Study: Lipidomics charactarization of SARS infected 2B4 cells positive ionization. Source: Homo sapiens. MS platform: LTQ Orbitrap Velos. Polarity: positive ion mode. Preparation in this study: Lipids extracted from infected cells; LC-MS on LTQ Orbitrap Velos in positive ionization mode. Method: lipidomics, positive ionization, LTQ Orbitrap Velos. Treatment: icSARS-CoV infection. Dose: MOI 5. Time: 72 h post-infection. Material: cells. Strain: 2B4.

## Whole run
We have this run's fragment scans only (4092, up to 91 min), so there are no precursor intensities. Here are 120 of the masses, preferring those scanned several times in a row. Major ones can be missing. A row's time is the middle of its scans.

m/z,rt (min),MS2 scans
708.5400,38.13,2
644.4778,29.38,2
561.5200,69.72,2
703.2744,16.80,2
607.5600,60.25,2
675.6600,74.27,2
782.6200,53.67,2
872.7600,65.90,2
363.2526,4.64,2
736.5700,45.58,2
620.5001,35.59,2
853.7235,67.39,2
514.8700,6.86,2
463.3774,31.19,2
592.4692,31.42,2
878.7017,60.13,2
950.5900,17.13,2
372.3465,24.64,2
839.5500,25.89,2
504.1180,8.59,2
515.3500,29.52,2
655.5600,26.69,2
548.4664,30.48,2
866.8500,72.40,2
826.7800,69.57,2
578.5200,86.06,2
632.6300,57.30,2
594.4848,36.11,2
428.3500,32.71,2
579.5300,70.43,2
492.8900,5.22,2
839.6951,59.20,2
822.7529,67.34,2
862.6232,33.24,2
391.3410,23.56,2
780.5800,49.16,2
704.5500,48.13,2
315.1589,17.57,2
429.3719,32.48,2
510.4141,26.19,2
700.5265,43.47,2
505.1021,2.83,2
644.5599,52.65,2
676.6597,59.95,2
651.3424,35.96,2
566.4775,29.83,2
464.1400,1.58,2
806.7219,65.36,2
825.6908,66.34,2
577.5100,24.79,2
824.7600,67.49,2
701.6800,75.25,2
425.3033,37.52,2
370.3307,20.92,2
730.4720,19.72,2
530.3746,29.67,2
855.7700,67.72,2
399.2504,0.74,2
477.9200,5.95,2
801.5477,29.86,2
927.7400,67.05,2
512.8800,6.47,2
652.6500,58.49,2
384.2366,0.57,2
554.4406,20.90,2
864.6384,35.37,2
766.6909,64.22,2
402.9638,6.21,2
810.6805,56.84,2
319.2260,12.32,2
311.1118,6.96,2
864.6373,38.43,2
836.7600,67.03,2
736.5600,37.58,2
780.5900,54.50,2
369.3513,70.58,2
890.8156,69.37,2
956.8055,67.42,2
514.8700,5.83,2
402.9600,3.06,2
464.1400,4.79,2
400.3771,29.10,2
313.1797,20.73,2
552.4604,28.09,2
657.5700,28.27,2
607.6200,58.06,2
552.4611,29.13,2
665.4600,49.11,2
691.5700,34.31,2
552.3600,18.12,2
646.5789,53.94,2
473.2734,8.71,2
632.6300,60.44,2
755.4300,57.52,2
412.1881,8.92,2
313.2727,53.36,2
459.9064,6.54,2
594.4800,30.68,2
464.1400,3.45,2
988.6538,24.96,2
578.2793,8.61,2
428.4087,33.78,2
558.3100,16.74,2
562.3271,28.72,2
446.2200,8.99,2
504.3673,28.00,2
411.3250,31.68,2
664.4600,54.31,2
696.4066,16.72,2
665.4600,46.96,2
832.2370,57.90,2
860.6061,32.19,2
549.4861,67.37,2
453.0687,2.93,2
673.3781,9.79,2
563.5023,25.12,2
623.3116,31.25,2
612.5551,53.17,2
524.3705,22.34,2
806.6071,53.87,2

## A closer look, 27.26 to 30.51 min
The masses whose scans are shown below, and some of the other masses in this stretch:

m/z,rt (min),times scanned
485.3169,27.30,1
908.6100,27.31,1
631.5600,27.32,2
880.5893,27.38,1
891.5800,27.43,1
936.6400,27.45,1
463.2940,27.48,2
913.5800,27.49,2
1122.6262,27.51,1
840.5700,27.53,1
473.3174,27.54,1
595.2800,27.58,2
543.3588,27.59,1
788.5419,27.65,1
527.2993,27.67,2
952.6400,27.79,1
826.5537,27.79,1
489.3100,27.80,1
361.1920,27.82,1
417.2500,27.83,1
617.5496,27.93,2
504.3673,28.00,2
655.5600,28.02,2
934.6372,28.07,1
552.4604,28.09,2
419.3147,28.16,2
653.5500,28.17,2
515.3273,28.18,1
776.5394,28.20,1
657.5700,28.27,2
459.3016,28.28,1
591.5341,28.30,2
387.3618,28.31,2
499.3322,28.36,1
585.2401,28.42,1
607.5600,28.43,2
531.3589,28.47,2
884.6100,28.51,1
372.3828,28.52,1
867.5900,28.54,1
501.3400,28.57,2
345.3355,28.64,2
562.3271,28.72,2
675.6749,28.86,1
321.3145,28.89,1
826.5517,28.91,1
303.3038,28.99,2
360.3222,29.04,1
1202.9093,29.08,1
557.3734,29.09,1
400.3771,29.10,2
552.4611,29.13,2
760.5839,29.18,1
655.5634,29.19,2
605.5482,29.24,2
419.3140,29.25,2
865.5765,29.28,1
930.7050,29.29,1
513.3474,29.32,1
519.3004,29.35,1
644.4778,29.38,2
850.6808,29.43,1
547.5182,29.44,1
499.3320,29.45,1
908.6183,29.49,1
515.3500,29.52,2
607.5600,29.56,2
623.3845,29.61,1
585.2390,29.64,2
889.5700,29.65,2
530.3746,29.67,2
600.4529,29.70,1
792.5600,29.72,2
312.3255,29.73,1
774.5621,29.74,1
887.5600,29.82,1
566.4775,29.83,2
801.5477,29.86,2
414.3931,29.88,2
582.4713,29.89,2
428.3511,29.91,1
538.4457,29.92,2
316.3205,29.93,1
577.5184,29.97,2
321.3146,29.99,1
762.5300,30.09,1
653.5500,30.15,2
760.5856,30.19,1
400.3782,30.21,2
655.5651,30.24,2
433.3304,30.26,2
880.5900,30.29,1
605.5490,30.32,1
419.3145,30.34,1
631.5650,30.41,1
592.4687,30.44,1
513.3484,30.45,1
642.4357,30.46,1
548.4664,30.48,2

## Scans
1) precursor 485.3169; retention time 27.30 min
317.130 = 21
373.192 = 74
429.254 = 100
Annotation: Tentative composition C30H46O3P+. Confidence 0.64. Class: Benzene and substituted derivatives.
Peak assignments: 317.130 C18H22O3P+ (C12H24 lost) | 373.192 C22H30O3P+ (C8H16 lost) | 429.254 C26H38O3P+ (C4H8 lost)

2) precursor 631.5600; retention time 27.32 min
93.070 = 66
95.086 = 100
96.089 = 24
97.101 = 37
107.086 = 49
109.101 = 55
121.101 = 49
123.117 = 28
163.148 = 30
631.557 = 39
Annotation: Formula candidates: C36H75N2O6+, score 0.11. Fragments with one fitting formula: 163.148 C12H19+, 123.117 C9H15+, 121.101 C9H13+, 109.101 C8H13+, 107.086 C8H11+, 97.101 C7H13+, 95.086 C7H11+, 93.070 C7H9+.

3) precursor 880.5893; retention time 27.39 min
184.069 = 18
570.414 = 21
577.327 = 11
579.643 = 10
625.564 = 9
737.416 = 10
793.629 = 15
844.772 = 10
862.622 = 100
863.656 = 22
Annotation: Tentative composition C45H87NO13P+. Much of the strong signal is not assigned to this ion.

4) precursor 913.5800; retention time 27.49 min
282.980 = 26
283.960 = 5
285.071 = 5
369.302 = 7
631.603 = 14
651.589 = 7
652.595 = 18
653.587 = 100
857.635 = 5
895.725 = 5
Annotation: Likely formula C47H87O13P ([M+Na]+, ion C47H87NaO13P+). A better scan would help confirm this. Confidence 0.76.
Peak assignments: 285.071 C7H19NaO8P+ | 631.603 C42H79O3+ | 653.587 C44H77O3+

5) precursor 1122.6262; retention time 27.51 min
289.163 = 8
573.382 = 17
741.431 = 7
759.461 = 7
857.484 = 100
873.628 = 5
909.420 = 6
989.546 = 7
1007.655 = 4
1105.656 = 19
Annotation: Tentative composition C53H88N9O17+. Confidence 0.57.
Peak assignments: 289.163 C14H25O6+ | 909.420 C40H61N8O16+

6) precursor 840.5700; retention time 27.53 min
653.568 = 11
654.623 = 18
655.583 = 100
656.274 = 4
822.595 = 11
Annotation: Likely formula C46H82NO10P ([M+H]+, ion C46H83NO10P+). A better scan would help confirm this. Confidence 0.79.
Peak assignments: 653.568 C40H77O6+ (C6H6NO4P lost)

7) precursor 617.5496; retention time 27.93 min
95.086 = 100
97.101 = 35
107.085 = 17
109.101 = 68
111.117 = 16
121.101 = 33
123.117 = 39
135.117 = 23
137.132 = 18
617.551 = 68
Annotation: Ion formula C40H73O4+; adduct and structure open. Confidence 0.94. Class: Glycerolipids.
Peak assignments: 95.086 C7H11+ | 97.101 C7H13+ | 107.085 C8H11+ | 109.101 C8H13+ | 111.117 C8H15+ | 121.101 C9H13+ | 123.117 C9H15+ | 135.117 C10H15+ | 137.132 C10H17+ | 617.551 precursor

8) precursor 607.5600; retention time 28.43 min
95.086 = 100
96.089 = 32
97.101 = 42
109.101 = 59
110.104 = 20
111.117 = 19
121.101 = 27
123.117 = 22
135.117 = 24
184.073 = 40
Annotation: Fragments with one fitting formula: 135.117 C10H15+, 123.117 C9H15+, 121.101 C9H13+, 111.117 C8H15+, 109.101 C8H13+, 97.101 C7H13+, 95.086 C7H11+.

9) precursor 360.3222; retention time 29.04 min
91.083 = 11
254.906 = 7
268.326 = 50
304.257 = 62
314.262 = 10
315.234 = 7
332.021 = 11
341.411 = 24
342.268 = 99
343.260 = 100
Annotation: Tentative composition C22H43NNaO+. Another ion of the same compound would help confirm this.

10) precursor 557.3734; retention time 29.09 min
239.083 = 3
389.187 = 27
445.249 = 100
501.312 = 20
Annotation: Formula candidates: C34H54O4P+, score 0.27. Losses from the precursor: C4H8 to 501.312.

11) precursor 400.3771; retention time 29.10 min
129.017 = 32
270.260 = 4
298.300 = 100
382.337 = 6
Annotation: Tentative composition C24H50NO3+. A better scan would help confirm this. Much of the strong signal is not assigned to this ion.

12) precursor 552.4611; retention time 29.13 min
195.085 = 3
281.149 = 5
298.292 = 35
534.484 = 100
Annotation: Tentative composition C33H62NO5+. A better scan would help confirm this. Much of the strong signal is not assigned to this ion.

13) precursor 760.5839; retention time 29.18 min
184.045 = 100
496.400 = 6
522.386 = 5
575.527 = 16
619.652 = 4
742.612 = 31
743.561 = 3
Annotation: Tentative composition C42H83NO8P+. A better scan would help confirm this.

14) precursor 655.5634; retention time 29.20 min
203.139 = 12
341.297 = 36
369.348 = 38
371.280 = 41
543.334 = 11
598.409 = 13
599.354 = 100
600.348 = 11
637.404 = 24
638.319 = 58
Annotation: Ion formula C43H75O4+; adduct and structure open. A better scan would help confirm this. Much of the strong signal is not assigned to this ion.

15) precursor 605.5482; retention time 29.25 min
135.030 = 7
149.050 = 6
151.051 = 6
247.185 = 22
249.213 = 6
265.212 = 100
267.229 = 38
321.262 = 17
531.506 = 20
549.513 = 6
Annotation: Ion formula C39H73O4+; adduct and structure open. A better scan would help confirm this. Much of the strong signal is not assigned to this ion.

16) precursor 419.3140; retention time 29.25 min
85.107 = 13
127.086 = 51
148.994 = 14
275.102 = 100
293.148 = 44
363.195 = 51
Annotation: Ion formula C26H43O4+; adduct and structure open. A better scan would help confirm this. Much of the strong signal is not assigned to this ion.

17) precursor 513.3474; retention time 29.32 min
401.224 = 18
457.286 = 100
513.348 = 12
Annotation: Tentative composition C32H50O3P+. Confidence 0.72.
Chance of each structure for C32H49O3P [M+H]+: 0.12 CC(C)COp1oc2c(C(C)(C)C)cc(C(C)(C)C)cc2c2cc(C(C)(C)C)cc(C(C)(C)C)c2o1 | 0.08 CCCCOp1oc2c(C(C)(C)C)cc(C(C)(C)C)cc2c2cc(C(C)(C)C)cc(C(C)(C)C)c2o1 (in silico) | 0.04 CC(C)COp1oc2c(CC(C)C)cc(CC(C)C)cc2c2cc(CC(C)C)cc(CC(C)C)c2o1 | 0.76 something else
Peak assignments: 401.224 C24H34O3P+ (C8H16 lost) | 457.286 C28H42O3P+ (C4H8 lost) | 513.348 precursor

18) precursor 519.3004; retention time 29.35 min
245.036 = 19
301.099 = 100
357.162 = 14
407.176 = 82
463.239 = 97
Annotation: Formula candidates: C33H44O3P+, score 0.30. Losses from the precursor: C4H8 to 463.239.

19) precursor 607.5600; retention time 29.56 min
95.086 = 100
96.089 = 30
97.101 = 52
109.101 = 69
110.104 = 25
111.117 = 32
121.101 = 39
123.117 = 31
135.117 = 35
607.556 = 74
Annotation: Fragments with one fitting formula: 135.117 C10H15+, 123.117 C9H15+, 121.101 C9H13+, 111.117 C8H15+, 109.101 C8H13+, 97.101 C7H13+, 95.086 C7H11+.

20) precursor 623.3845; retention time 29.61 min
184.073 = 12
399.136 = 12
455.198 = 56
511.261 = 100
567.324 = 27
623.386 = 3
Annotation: Formula candidates: C38H56O5P+, score 0.36. Losses from the precursor: C4H8 to 567.324.

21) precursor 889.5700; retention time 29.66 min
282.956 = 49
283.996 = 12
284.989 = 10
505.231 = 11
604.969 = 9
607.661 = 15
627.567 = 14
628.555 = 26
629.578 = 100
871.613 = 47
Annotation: Tentative composition C45H85NaO13P+. The selected precursor is its M+2 isotope peak.

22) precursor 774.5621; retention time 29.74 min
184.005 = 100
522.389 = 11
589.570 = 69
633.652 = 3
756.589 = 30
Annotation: Tentative composition C42H81NO9P+. A better scan would help confirm this. Much of the strong signal is not assigned to this ion.

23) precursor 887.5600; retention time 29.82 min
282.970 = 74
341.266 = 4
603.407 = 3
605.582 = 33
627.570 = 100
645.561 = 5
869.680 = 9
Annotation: Tentatively the lipid PI 38:4 (C47H83O13P, [M+H]+). A better scan would help confirm this. Confidence 0.69.
Peak assignments: 627.570 C42H75O3+ | 645.561 C45H73O2+

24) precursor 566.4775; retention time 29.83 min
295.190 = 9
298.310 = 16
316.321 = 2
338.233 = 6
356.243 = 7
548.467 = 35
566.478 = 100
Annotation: Tentative composition C34H64NO5+. A better scan would help confirm this. Confidence 0.78.
Peak assignments: 295.190 C17H27O4+ | 298.310 C19H40NO+ | 316.321 C19H42NO2+ | 338.233 C19H32NO4+ | 356.243 C19H34NO5+ | 548.467 C34H62NO4+ (H2O lost) | 566.478 precursor

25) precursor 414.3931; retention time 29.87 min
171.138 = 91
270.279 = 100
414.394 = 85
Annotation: Ion formula C25H52NO3+; adduct and structure open. Confidence 0.97. Class: Fatty Acyls.
Peak assignments: 171.138 C10H19O2+ | 270.279 C17H36NO+ (C8H16O2 lost) | 414.394 precursor

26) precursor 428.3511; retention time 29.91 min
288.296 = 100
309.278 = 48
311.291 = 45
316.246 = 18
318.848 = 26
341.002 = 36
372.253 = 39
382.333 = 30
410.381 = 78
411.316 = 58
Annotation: Tentative composition C28H46NO2+. Much of the strong signal is not assigned to this ion.

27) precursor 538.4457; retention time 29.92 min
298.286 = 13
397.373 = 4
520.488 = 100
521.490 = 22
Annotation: Tentative composition C32H60NO5+. A better scan would help confirm this. Much of the strong signal is not assigned to this ion.

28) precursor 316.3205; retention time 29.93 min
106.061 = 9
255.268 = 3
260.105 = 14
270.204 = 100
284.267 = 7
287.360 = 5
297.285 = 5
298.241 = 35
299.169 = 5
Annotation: Tentative composition C19H42NO2+. Much of the strong signal is not assigned to this ion.

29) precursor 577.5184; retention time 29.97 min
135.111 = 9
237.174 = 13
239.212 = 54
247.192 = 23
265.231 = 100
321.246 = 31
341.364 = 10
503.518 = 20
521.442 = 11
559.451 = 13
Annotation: Ion formula C37H69O4+; adduct and structure open. A better scan would help confirm this. Much of the strong signal is not assigned to this ion.

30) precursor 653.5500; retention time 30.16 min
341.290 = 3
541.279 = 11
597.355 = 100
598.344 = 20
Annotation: Tentative composition C41H74NaO4+. Another ion of the same compound would help confirm this. Much of the strong signal is not assigned to this ion.

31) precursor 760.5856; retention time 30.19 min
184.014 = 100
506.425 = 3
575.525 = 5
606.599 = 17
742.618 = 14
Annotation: Tentative composition C42H83NO8P+. A better scan would help confirm this. Confidence 0.62.

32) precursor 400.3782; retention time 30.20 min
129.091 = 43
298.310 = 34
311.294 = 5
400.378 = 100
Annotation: Tentative composition C24H50NO3+. Confidence 0.74.
Peak assignments: 129.091 C7H13O2+ | 298.310 C19H40NO+ (C5H10O2 lost) | 311.294 C20H39O2+ (C4H11NO lost) | 400.378 precursor

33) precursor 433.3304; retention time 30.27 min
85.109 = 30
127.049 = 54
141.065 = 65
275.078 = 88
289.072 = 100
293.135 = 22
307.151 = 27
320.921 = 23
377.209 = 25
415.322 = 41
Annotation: Tentative composition C27H45O4+. Much of the strong signal is not assigned to this ion.

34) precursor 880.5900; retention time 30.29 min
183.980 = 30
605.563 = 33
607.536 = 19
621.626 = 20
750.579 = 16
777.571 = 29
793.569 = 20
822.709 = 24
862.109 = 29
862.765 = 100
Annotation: Tentative composition C45H87NO13P+. Much of the strong signal is not assigned to this ion.

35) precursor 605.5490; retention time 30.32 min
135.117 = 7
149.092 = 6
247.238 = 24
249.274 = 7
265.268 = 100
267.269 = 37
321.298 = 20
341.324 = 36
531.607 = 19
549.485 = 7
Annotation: Tentative composition C39H73O4+. Much of the strong signal is not assigned to this ion.

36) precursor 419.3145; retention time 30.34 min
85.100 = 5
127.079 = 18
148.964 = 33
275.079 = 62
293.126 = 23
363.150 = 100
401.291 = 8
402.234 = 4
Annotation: Ion formula C26H43O4+; adduct and structure open. A better scan would help confirm this. Much of the strong signal is not assigned to this ion.

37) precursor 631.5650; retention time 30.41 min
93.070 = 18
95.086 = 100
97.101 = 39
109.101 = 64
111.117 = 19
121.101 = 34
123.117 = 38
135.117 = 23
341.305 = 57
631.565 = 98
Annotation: Likely formula C41H76O5 ([M+H-H2O]+, ion C41H75O4+). Confidence 0.91. Class: Glycerolipids.
Peak assignments: 93.070 C7H9+ | 95.086 C7H11+ | 97.101 C7H13+ | 109.101 C8H13+ | 111.117 C8H15+ | 121.101 C9H13+ | 123.117 C9H15+ | 135.117 C10H15+ | 341.305 C21H41O3+ | 631.565 precursor

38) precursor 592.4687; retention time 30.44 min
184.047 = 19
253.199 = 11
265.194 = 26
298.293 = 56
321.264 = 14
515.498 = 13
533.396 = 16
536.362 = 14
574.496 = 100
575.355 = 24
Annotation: Ion formula C32H67NO6P+; adduct and structure open. A better scan would help confirm this.

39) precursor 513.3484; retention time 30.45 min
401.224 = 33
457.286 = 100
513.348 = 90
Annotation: Tentative composition C32H50O3P+. Confidence 0.72.
Chance of each structure for C32H49O3P [M+H]+: 0.12 CC(C)COp1oc2c(C(C)(C)C)cc(C(C)(C)C)cc2c2cc(C(C)(C)C)cc(C(C)(C)C)c2o1 | 0.08 CCCCOp1oc2c(C(C)(C)C)cc(C(C)(C)C)cc2c2cc(C(C)(C)C)cc(C(C)(C)C)c2o1 (in silico) | 0.04 CC(C)COp1oc2c(CC(C)C)cc(CC(C)C)cc2c2cc(CC(C)C)cc(CC(C)C)c2o1 | 0.76 something else
Peak assignments: 401.224 C24H34O3P+ (C8H16 lost) | 457.286 C28H42O3P+ (C4H8 lost) | 513.348 precursor

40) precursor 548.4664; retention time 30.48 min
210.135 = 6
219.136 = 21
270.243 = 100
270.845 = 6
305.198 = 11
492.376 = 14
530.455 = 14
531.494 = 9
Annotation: Tentative composition C34H62NO4+. Confidence 0.74.
Peak assignments: 270.243 C16H32NO2+ | 305.198 C18H27NO3+• | 530.455 C34H60NO3+ (H2O lost)

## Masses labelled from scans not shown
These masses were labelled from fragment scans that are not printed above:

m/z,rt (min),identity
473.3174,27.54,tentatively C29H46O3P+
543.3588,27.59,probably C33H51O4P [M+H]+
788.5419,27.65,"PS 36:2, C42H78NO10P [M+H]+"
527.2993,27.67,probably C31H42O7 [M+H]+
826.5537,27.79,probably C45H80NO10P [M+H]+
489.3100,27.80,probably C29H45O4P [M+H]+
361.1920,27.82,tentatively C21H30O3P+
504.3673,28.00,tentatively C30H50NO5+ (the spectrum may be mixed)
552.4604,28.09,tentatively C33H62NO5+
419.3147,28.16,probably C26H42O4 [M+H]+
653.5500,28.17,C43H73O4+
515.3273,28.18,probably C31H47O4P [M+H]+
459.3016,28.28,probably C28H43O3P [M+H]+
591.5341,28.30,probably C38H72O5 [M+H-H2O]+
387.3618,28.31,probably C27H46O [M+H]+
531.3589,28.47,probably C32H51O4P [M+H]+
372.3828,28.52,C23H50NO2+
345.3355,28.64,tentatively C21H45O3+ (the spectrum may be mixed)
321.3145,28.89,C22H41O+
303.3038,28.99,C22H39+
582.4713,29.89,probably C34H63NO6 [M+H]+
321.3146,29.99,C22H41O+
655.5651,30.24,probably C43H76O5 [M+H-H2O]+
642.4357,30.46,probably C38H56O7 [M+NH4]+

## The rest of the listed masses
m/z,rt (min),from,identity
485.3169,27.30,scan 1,tentatively C30H46O3P+
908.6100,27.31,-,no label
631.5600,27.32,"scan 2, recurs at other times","no label (perhaps background, or a peak's tail)"
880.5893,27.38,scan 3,tentatively C45H87NO13P+ (the spectrum may be mixed)
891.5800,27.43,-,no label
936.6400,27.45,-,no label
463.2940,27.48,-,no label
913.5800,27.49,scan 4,probably C47H87O13P [M+Na]+
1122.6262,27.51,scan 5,tentatively C53H88N9O17+
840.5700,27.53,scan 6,probably C46H82NO10P [M+H]+
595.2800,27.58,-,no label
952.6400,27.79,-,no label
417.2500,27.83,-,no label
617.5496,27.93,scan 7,C40H73O4+
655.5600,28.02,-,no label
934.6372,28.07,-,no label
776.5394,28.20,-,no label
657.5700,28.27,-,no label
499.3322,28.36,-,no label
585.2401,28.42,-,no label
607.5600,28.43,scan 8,no label
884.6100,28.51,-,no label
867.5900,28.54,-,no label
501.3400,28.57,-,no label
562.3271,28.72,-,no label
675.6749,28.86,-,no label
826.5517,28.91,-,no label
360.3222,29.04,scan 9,tentatively C22H43NNaO+
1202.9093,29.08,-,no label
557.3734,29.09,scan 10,no label
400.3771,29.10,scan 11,tentatively C24H50NO3+ (the spectrum may be mixed)
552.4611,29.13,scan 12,tentatively C33H62NO5+ (the spectrum may be mixed)
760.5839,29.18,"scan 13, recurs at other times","tentatively C42H83NO8P+ (perhaps background, or a peak's tail)"
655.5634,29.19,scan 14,probably C43H75O4+ (the spectrum may be mixed)
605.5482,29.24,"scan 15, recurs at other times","probably C39H73O4+ (the spectrum may be mixed) (perhaps background, or a peak's tail)"
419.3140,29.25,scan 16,probably C26H43O4+ (the spectrum may be mixed)
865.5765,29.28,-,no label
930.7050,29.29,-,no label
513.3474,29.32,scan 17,tentatively C32H50O3P+
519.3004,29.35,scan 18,no label
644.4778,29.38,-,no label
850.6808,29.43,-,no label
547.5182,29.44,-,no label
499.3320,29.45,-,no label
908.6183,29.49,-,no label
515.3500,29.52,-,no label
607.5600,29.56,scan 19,no label
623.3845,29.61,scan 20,no label
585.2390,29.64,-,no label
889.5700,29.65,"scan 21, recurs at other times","perhaps an isotope peak of C45H85NaO13P+ (perhaps background, or a peak's tail)"
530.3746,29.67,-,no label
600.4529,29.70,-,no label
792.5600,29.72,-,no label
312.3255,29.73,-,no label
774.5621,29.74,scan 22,tentatively C42H81NO9P+ (the spectrum may be mixed)
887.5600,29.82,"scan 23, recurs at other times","tentatively PI 38:4, C47H83O13P [M+H]+ (perhaps background, or a peak's tail)"
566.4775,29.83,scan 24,tentatively C34H64NO5+
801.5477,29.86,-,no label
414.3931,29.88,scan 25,C25H52NO3+
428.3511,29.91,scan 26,tentatively C28H46NO2+ (the spectrum may be mixed)
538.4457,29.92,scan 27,tentatively C32H60NO5+ (the spectrum may be mixed)
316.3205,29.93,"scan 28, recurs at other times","tentatively C19H42NO2+ (the spectrum may be mixed) (perhaps background, or a peak's tail)"
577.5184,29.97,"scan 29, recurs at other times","probably C37H69O4+ (the spectrum may be mixed) (perhaps background, or a peak's tail)"
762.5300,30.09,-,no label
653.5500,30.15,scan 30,tentatively C41H74NaO4+ (the spectrum may be mixed)
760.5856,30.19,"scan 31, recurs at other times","tentatively C42H83NO8P+ (perhaps background, or a peak's tail)"
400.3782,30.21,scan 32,tentatively C24H50NO3+
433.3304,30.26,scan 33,tentatively C27H45O4+ (the spectrum may be mixed)
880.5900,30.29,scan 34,tentatively C45H87NO13P+ (the spectrum may be mixed)
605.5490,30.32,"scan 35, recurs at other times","tentatively C39H73O4+ (the spectrum may be mixed) (perhaps background, or a peak's tail)"
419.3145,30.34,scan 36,probably C26H43O4+ (the spectrum may be mixed)
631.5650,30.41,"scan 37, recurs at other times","probably C41H76O5 [M+H-H2O]+ (perhaps background, or a peak's tail)"
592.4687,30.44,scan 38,probably C32H67NO6P+
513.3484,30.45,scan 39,tentatively C32H50O3P+
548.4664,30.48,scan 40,tentatively C34H62NO4+